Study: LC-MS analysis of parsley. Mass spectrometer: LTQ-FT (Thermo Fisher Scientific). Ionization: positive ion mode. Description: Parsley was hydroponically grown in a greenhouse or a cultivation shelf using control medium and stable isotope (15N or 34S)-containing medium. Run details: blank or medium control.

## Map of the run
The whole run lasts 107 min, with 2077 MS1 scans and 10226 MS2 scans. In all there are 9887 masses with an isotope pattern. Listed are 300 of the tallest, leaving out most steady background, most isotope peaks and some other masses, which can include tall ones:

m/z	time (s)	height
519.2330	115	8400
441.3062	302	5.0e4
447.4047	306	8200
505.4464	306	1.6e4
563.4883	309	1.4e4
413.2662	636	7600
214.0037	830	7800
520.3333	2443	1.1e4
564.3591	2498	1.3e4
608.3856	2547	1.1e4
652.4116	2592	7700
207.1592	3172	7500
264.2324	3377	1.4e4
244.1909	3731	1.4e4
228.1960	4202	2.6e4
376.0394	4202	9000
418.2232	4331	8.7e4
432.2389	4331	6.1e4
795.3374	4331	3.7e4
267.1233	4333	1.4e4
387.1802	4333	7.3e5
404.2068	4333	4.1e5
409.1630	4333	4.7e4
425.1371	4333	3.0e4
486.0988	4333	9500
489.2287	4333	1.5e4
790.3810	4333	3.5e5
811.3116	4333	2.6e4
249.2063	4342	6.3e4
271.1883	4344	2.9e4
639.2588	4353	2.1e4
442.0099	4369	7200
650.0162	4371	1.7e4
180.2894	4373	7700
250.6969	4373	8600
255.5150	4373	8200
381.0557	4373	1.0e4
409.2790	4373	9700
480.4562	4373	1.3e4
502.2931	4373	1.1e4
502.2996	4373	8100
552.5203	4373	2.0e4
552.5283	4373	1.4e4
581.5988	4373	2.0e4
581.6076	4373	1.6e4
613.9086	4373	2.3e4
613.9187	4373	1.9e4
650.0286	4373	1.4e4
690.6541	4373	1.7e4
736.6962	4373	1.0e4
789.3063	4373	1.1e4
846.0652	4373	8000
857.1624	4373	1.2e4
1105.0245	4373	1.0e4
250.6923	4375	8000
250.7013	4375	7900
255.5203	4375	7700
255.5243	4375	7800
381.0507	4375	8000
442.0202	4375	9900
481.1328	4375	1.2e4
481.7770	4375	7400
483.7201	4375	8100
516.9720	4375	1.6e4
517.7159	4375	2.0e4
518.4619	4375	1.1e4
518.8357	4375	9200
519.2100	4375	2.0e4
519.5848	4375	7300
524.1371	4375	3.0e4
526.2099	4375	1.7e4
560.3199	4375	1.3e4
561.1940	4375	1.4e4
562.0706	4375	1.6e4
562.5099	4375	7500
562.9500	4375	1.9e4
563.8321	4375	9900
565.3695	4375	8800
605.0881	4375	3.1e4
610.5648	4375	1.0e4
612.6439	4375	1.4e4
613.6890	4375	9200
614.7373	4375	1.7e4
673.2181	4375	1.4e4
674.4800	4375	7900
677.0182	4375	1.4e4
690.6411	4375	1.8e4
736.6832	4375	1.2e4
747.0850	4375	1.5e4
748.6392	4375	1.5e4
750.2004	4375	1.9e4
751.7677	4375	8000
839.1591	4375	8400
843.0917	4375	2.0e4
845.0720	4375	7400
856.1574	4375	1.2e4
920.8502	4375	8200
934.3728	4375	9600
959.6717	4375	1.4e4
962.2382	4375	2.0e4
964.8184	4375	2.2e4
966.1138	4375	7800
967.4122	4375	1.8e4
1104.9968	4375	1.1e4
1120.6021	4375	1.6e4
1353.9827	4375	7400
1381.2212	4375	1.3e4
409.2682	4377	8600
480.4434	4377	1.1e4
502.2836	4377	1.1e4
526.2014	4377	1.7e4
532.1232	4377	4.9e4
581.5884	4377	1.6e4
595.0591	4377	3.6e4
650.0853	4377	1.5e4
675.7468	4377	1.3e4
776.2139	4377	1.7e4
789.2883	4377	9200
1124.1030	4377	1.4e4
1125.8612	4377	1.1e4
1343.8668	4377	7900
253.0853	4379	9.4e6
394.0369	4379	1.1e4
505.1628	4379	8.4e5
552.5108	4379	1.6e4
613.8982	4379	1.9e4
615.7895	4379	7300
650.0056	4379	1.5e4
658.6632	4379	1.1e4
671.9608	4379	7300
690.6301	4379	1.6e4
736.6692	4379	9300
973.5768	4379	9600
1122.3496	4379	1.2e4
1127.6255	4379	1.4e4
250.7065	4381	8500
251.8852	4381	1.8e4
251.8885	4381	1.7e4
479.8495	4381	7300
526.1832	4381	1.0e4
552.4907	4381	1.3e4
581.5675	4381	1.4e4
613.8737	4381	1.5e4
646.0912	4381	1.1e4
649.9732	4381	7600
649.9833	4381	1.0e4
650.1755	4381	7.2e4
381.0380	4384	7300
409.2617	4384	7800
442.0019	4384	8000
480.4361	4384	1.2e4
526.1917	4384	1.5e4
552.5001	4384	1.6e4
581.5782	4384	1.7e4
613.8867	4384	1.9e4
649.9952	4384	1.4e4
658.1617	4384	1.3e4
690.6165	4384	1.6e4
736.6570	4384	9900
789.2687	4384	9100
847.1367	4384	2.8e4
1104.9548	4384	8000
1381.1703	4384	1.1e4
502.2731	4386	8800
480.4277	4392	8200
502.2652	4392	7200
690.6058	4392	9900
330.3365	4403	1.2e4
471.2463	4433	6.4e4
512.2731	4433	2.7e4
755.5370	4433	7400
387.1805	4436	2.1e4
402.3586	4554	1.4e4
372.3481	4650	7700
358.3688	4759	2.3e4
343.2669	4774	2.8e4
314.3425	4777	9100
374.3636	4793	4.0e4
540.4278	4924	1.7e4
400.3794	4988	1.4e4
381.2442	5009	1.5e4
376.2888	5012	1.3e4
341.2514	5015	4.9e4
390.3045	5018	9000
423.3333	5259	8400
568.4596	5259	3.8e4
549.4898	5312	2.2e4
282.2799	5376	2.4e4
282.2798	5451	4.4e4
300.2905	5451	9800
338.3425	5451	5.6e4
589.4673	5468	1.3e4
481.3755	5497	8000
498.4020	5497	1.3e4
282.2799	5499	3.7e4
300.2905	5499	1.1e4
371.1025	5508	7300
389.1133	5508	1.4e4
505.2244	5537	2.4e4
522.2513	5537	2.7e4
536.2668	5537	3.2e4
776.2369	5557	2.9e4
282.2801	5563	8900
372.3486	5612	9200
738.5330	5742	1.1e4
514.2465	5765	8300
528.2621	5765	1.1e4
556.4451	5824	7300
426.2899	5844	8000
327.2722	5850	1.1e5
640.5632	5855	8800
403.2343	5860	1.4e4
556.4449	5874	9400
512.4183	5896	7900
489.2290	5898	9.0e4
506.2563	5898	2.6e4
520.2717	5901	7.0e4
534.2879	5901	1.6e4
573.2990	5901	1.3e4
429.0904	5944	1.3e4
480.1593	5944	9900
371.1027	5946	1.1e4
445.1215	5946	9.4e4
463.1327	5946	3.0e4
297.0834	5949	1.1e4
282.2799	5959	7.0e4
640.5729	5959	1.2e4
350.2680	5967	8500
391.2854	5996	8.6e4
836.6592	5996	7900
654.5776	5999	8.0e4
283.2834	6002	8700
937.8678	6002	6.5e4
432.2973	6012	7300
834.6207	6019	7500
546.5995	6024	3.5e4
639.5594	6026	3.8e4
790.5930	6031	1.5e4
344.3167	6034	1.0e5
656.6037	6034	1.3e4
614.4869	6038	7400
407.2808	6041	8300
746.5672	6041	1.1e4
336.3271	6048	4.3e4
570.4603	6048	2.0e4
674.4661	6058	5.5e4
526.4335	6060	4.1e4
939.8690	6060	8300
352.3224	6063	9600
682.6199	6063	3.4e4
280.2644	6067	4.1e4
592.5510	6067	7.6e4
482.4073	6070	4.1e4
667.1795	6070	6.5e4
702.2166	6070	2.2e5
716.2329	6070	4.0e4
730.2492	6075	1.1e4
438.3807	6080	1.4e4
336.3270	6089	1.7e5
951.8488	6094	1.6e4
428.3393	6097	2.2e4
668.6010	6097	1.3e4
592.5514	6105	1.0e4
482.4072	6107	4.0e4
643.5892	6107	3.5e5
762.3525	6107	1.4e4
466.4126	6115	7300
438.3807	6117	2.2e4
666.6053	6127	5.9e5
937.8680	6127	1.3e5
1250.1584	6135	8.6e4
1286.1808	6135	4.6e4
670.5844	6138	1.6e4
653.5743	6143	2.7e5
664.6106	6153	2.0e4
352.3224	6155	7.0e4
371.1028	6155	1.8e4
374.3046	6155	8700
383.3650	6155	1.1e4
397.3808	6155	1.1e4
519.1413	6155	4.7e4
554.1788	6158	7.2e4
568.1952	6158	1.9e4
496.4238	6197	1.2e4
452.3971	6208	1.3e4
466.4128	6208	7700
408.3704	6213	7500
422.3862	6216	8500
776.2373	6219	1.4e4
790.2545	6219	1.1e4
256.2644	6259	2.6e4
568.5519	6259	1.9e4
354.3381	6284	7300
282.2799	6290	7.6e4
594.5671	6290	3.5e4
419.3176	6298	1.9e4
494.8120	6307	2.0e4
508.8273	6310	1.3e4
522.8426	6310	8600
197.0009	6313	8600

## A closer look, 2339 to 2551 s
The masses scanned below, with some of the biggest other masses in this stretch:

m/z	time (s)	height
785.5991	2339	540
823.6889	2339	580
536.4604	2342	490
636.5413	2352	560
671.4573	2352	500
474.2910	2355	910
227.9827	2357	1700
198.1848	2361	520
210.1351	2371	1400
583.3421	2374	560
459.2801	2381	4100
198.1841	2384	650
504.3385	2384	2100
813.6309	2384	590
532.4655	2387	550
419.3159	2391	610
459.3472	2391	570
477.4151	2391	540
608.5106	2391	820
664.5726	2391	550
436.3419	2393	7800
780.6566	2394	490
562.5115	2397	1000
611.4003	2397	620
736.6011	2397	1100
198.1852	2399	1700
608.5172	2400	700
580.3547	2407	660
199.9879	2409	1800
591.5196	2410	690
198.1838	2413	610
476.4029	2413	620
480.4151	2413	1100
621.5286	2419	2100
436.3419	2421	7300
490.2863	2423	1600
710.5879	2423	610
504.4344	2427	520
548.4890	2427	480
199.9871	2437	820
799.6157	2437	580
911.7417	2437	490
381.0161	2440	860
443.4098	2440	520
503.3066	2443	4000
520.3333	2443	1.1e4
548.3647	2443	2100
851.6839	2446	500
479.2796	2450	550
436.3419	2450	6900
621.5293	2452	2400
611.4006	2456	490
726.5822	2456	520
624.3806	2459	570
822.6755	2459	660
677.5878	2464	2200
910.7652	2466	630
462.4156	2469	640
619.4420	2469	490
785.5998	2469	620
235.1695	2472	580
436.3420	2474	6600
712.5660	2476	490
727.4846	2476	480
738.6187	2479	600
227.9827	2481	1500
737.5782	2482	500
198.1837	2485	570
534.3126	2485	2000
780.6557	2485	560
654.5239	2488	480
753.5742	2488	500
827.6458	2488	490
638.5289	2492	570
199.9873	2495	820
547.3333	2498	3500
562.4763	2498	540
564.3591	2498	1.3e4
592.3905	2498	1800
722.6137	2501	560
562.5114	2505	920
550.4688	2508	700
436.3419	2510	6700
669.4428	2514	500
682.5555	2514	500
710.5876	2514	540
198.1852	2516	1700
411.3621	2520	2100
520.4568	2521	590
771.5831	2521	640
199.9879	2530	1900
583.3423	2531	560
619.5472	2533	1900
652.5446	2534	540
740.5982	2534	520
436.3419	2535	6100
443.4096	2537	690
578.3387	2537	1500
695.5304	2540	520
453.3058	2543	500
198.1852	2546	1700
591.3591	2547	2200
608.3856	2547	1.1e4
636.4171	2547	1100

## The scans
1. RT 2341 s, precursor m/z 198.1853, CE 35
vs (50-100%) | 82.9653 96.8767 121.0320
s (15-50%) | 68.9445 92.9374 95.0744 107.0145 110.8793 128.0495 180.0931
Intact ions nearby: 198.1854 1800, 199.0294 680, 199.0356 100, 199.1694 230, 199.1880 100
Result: Tentative composition C12H24NO+. Some main peaks are unassigned, so the spectrum may be mixed.

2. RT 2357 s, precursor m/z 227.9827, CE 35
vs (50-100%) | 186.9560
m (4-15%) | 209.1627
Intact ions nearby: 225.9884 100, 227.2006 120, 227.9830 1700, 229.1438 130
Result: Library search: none. Ranked ion formulas (unconfirmed): C6H8Cl2NO4+, score 0.13.

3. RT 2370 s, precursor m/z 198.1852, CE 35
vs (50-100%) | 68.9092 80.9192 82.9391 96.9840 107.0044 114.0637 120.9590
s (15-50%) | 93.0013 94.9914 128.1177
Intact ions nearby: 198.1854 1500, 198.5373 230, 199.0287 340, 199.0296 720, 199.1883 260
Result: Tentative composition C12H24NO+. Some main peaks are unassigned, so the spectrum may be mixed.

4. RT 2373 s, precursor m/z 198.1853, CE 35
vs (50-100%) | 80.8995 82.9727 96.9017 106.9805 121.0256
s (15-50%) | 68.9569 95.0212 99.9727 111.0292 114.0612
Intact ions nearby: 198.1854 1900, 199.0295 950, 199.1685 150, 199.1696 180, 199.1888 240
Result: Tentative composition C12H24NO+. Some main peaks are unassigned, so the spectrum may be mixed.

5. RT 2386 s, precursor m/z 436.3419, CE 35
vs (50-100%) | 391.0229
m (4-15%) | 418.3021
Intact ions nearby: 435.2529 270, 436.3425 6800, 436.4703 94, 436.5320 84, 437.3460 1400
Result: Tentative composition C26H46NO4+. A better scan would help confirm this. Some main peaks are unassigned, so the spectrum may be mixed.

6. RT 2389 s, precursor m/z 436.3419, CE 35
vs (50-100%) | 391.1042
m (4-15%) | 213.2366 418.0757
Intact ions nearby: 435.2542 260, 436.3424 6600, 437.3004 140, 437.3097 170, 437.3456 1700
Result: Tentative composition C26H46NO4+. A better scan would help confirm this. Some main peaks are unassigned, so the spectrum may be mixed.

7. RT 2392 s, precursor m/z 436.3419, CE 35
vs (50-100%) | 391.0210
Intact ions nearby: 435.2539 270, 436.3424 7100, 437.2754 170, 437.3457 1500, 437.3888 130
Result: Tentative composition C26H46NO4+. A better scan would help confirm this. Some main peaks are unassigned, so the spectrum may be mixed.

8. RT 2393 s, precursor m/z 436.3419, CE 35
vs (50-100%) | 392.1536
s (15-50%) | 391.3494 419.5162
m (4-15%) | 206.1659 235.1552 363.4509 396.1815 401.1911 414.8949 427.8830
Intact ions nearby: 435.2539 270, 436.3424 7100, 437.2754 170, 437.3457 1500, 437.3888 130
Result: Tentative composition C26H46NO4+. A better scan would help confirm this. Some main peaks are unassigned, so the spectrum may be mixed.

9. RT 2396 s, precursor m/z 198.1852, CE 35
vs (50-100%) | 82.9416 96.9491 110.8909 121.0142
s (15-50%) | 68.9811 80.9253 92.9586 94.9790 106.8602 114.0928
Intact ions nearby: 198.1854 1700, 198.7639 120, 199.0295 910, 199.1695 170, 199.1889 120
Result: Tentative composition C12H24NO+. Some main peaks are unassigned, so the spectrum may be mixed.

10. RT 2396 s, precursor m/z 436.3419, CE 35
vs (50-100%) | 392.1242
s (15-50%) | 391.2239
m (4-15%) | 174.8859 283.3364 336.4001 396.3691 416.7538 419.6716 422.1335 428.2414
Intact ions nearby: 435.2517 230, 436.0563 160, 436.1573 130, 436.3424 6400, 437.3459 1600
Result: Tentative composition C26H46NO4+. Some main peaks are unassigned, so the spectrum may be mixed.

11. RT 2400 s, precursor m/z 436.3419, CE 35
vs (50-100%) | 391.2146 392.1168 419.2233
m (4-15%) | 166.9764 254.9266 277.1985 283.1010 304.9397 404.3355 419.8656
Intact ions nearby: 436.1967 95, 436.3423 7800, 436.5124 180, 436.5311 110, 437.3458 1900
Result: Tentative composition C26H46NO4+. A better scan would help confirm this. Some main peaks are unassigned, so the spectrum may be mixed.

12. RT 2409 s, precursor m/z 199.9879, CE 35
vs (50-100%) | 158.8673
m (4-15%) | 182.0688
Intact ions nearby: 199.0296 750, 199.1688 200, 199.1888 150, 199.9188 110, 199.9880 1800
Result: Likely inorganic or metal-containing ion. (p = 0.65)

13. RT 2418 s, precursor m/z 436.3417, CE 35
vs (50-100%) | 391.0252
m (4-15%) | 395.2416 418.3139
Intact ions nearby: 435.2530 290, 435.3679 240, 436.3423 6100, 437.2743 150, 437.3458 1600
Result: Tentative composition C26H46NO4+. Some main peaks are unassigned, so the spectrum may be mixed.

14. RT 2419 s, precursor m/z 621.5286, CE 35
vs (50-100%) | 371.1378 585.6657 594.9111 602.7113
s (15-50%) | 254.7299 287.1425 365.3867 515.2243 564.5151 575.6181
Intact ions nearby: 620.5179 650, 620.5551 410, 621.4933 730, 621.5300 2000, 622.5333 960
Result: Likely inorganic or metal-containing ion. (p = 0.65)

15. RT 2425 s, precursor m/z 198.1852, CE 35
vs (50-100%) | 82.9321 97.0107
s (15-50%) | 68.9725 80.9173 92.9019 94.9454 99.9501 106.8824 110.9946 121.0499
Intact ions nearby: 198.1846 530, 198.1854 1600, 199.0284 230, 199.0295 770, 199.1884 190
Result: Tentative composition C12H24NO+. Some main peaks are unassigned, so the spectrum may be mixed.

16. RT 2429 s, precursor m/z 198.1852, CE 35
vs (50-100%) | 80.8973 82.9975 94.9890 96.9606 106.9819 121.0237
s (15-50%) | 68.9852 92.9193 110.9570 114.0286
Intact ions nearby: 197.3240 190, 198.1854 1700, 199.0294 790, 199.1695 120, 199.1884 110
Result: Tentative composition C12H24NO+. Some main peaks are unassigned, so the spectrum may be mixed.

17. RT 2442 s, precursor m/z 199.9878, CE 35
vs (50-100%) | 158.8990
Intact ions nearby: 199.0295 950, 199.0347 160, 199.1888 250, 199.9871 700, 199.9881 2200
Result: Likely inorganic or metal-containing ion. (p = 0.65)

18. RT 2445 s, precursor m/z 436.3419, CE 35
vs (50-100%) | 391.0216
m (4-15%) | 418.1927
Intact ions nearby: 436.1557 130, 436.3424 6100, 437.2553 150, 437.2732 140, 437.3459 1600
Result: Tentative composition C26H46NO4+. Some main peaks are unassigned, so the spectrum may be mixed.

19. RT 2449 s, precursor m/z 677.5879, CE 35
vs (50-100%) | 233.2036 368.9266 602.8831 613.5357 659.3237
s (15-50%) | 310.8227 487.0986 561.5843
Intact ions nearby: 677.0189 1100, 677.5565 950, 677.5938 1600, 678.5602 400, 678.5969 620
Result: Likely inorganic or metal-containing ion. (p = 0.65) The spectrum may be mixed.

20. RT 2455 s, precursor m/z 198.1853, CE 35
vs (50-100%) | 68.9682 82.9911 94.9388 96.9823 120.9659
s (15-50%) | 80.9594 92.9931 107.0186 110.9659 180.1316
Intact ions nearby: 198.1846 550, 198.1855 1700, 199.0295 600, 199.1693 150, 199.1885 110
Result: Tentative composition C12H24NO+. Some main peaks are unassigned, so the spectrum may be mixed.

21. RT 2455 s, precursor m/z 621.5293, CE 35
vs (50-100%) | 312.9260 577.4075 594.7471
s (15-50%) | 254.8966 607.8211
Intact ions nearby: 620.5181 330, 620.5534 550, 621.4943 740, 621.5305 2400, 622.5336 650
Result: Likely inorganic or metal-containing ion. (p = 0.65)

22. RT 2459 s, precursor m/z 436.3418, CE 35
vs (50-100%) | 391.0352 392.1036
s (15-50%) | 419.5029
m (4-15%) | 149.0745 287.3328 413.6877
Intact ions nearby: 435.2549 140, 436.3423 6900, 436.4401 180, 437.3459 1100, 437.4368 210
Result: Tentative composition C26H46NO4+. Some main peaks are unassigned, so the spectrum may be mixed.

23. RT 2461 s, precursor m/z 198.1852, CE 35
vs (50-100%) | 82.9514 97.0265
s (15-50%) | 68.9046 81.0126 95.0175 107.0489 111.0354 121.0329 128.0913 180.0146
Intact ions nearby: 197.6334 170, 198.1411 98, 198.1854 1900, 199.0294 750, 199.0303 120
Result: Tentative composition C12H24NO+. Some main peaks are unassigned, so the spectrum may be mixed.

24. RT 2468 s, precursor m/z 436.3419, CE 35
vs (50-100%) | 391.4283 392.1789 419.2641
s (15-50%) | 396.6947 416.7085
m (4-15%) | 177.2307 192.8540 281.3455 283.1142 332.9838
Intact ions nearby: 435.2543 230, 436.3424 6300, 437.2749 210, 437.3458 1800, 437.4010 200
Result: Tentative composition C26H46NO4+. Some main peaks are unassigned, so the spectrum may be mixed.

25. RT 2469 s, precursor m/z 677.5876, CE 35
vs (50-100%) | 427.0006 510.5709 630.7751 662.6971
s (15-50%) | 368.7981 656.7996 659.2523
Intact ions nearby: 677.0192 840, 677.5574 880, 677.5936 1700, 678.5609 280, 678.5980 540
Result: Likely inorganic or metal-containing ion. (p = 0.65) The spectrum may be mixed.

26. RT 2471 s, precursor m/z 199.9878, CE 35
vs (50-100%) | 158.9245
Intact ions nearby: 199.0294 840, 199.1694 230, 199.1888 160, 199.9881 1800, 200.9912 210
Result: Likely inorganic or metal-containing ion. (p = 0.65)

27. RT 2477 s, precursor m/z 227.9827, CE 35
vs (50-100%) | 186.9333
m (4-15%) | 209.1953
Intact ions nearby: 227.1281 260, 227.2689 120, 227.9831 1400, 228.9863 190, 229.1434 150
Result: Likely inorganic or metal-containing ion. A better scan would help confirm this. (p = 0.78)

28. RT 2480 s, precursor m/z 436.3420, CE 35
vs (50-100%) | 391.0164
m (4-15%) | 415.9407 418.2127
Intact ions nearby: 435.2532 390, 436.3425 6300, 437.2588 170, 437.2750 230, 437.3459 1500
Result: Tentative composition C26H46NO4+. Some main peaks are unassigned, so the spectrum may be mixed.

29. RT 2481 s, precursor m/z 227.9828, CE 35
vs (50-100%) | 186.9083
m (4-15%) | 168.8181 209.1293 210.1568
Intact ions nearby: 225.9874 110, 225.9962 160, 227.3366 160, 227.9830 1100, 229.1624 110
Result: Likely inorganic or metal-containing ion. (p = 0.80)

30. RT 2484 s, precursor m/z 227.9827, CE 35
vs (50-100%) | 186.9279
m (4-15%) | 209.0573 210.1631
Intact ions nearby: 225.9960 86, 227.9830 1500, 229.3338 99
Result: Likely inorganic or metal-containing ion. A better scan would help confirm this. (p = 0.78)

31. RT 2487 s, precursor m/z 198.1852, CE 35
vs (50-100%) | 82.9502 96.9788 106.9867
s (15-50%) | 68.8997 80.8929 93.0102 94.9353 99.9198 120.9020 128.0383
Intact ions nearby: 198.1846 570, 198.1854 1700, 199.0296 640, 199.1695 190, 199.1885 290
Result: Tentative composition C12H24NO+. Some main peaks are unassigned, so the spectrum may be mixed.

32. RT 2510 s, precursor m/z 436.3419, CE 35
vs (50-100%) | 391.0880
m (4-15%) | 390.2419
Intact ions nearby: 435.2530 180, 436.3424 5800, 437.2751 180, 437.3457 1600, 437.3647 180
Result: Tentative composition C26H46NO4+. Some main peaks are unassigned, so the spectrum may be mixed.

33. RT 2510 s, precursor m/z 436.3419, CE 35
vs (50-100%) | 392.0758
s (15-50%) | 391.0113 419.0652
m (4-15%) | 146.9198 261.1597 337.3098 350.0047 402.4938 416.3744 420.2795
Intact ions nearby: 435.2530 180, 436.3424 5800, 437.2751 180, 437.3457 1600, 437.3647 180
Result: Tentative composition C26H46NO4+. Some main peaks are unassigned, so the spectrum may be mixed.

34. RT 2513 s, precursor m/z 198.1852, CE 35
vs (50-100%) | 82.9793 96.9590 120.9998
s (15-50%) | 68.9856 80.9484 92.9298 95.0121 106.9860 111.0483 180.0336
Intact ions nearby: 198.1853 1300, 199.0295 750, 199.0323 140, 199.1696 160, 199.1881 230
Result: Tentative composition C12H24NO+. Some main peaks are unassigned, so the spectrum may be mixed.

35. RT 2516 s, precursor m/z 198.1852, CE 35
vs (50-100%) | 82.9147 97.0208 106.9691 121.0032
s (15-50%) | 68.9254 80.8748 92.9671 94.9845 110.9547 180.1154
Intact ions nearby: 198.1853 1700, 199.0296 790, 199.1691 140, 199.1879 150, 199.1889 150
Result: Tentative composition C12H24NO+. Some main peaks are unassigned, so the spectrum may be mixed.

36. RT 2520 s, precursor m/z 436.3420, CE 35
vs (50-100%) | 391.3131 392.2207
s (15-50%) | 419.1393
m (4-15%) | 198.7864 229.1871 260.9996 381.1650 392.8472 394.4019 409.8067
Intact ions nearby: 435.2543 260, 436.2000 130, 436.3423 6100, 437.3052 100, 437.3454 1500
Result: Tentative composition C26H46NO4+. Some main peaks are unassigned, so the spectrum may be mixed.

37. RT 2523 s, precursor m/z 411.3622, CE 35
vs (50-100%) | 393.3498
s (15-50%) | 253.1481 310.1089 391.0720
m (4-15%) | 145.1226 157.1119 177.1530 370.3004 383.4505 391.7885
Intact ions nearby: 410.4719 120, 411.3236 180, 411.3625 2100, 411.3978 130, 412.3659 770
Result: Tentative composition C29H47O+.

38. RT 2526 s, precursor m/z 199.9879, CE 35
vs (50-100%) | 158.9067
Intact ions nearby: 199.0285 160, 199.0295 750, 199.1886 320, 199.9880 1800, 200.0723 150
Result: Likely inorganic or metal-containing ion. (p = 0.80)

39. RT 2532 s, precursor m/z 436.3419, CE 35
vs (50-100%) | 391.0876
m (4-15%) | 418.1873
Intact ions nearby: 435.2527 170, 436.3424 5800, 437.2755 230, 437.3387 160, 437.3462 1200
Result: Tentative composition C26H46NO4+. Some main peaks are unassigned, so the spectrum may be mixed.

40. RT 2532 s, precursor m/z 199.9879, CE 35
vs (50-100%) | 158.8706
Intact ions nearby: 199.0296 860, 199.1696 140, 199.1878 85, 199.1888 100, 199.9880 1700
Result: Likely inorganic or metal-containing ion. (p = 0.65)

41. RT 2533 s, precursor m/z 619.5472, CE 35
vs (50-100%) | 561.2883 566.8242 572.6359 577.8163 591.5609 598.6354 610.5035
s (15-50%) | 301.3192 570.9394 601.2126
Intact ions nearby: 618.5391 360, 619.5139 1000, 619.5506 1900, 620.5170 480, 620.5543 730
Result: Likely inorganic or metal-containing ion. (p = 0.65)

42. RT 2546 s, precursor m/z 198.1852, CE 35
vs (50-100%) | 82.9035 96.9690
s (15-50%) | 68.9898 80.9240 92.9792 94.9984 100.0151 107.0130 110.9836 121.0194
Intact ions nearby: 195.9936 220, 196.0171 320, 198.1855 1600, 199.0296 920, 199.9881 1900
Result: Tentative composition C12H24NO+. Some main peaks are unassigned, so the spectrum may be mixed.

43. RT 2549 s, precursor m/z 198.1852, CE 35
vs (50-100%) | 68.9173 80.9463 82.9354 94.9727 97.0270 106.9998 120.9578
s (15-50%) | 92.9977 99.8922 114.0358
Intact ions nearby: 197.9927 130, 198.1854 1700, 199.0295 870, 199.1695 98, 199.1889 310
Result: Tentative composition C12H24NO+. Some main peaks are unassigned, so the spectrum may be mixed.

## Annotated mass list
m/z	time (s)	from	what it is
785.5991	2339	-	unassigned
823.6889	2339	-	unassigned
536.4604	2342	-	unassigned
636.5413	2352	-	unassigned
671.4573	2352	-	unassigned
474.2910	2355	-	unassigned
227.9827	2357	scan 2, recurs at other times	unassigned (perhaps background, or a peak's tail)
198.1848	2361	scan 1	tentatively C12H24NO+ (the spectrum may be mixed)
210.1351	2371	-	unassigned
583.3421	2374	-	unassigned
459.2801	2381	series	probably an ethoxylated polymer, one of a series with steps of C2H4O
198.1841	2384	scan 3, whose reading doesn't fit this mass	unassigned
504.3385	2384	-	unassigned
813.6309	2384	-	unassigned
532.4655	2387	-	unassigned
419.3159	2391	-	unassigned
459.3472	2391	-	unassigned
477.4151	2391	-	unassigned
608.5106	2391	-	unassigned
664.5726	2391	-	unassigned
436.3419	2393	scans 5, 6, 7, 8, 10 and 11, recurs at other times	tentatively C26H46NO4+ (the spectrum may be mixed) (perhaps background, or a peak's tail)
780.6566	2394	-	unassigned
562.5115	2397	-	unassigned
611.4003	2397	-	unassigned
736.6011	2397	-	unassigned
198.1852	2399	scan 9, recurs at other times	tentatively C12H24NO+ (the spectrum may be mixed) (perhaps background, or a peak's tail)
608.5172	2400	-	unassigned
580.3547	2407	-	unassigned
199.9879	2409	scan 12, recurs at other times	probably an inorganic or metal-containing ion (perhaps background, or a peak's tail)
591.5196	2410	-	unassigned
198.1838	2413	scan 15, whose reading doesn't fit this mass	unassigned
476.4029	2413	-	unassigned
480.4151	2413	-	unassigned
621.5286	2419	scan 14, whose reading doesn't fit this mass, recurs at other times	unassigned (perhaps background, or a peak's tail)
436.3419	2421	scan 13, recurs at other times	tentatively C26H46NO4+ (the spectrum may be mixed) (perhaps background, or a peak's tail)
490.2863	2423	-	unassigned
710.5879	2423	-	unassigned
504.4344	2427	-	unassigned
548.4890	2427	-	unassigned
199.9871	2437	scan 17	probably an inorganic or metal-containing ion
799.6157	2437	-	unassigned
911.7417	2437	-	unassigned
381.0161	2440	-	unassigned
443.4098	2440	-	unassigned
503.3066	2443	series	probably an ethoxylated polymer, one of a series with steps of C2H4O
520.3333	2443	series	probably an ethoxylated polymer, one of a series with steps of C2H4O
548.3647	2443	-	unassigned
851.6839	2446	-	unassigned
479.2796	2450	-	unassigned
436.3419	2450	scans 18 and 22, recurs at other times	tentatively C26H46NO4+ (the spectrum may be mixed) (perhaps background, or a peak's tail)
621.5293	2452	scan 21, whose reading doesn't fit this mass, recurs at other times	unassigned (perhaps background, or a peak's tail)
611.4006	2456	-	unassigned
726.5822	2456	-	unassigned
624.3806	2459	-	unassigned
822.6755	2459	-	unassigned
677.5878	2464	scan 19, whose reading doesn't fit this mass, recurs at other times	unassigned (perhaps background, or a peak's tail)
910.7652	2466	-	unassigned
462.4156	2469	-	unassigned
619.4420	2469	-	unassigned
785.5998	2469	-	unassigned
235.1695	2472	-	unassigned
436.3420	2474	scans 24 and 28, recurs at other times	tentatively C26H46NO4+ (the spectrum may be mixed) (perhaps background, or a peak's tail)
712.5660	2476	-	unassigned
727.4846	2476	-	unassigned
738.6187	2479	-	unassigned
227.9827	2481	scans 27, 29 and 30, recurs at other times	probably an inorganic or metal-containing ion (perhaps background, or a peak's tail)
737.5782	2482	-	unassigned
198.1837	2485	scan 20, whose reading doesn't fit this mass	unassigned
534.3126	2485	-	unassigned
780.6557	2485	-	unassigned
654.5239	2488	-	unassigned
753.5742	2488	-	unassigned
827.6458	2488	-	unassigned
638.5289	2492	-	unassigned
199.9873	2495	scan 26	probably an inorganic or metal-containing ion
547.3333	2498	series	probably an ethoxylated polymer, one of a series with steps of C2H4O
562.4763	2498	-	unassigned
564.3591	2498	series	probably an ethoxylated polymer, one of a series with steps of C2H4O
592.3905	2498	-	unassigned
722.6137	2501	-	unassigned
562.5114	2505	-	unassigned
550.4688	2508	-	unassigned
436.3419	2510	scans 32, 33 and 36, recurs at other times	tentatively C26H46NO4+ (the spectrum may be mixed) (perhaps background, or a peak's tail)
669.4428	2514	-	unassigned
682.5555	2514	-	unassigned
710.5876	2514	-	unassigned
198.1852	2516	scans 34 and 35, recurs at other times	tentatively C12H24NO+ (the spectrum may be mixed) (perhaps background, or a peak's tail)
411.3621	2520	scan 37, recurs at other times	tentatively C29H47O+ (perhaps background, or a peak's tail)
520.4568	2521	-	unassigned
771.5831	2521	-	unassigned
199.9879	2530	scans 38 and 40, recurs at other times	probably an inorganic or metal-containing ion (perhaps background, or a peak's tail)
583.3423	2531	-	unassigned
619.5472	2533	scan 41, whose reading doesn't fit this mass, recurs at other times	unassigned (perhaps background, or a peak's tail)
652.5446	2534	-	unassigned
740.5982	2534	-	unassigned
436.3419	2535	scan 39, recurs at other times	tentatively C26H46NO4+ (the spectrum may be mixed) (perhaps background, or a peak's tail)
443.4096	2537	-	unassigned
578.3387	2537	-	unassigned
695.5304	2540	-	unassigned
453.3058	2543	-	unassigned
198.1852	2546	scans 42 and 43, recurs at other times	tentatively C12H24NO+ (the spectrum may be mixed) (perhaps background, or a peak's tail)
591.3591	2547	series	probably an ethoxylated polymer, one of a series with steps of C2H4O
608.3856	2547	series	probably an ethoxylated polymer, one of a series with steps of C2H4O
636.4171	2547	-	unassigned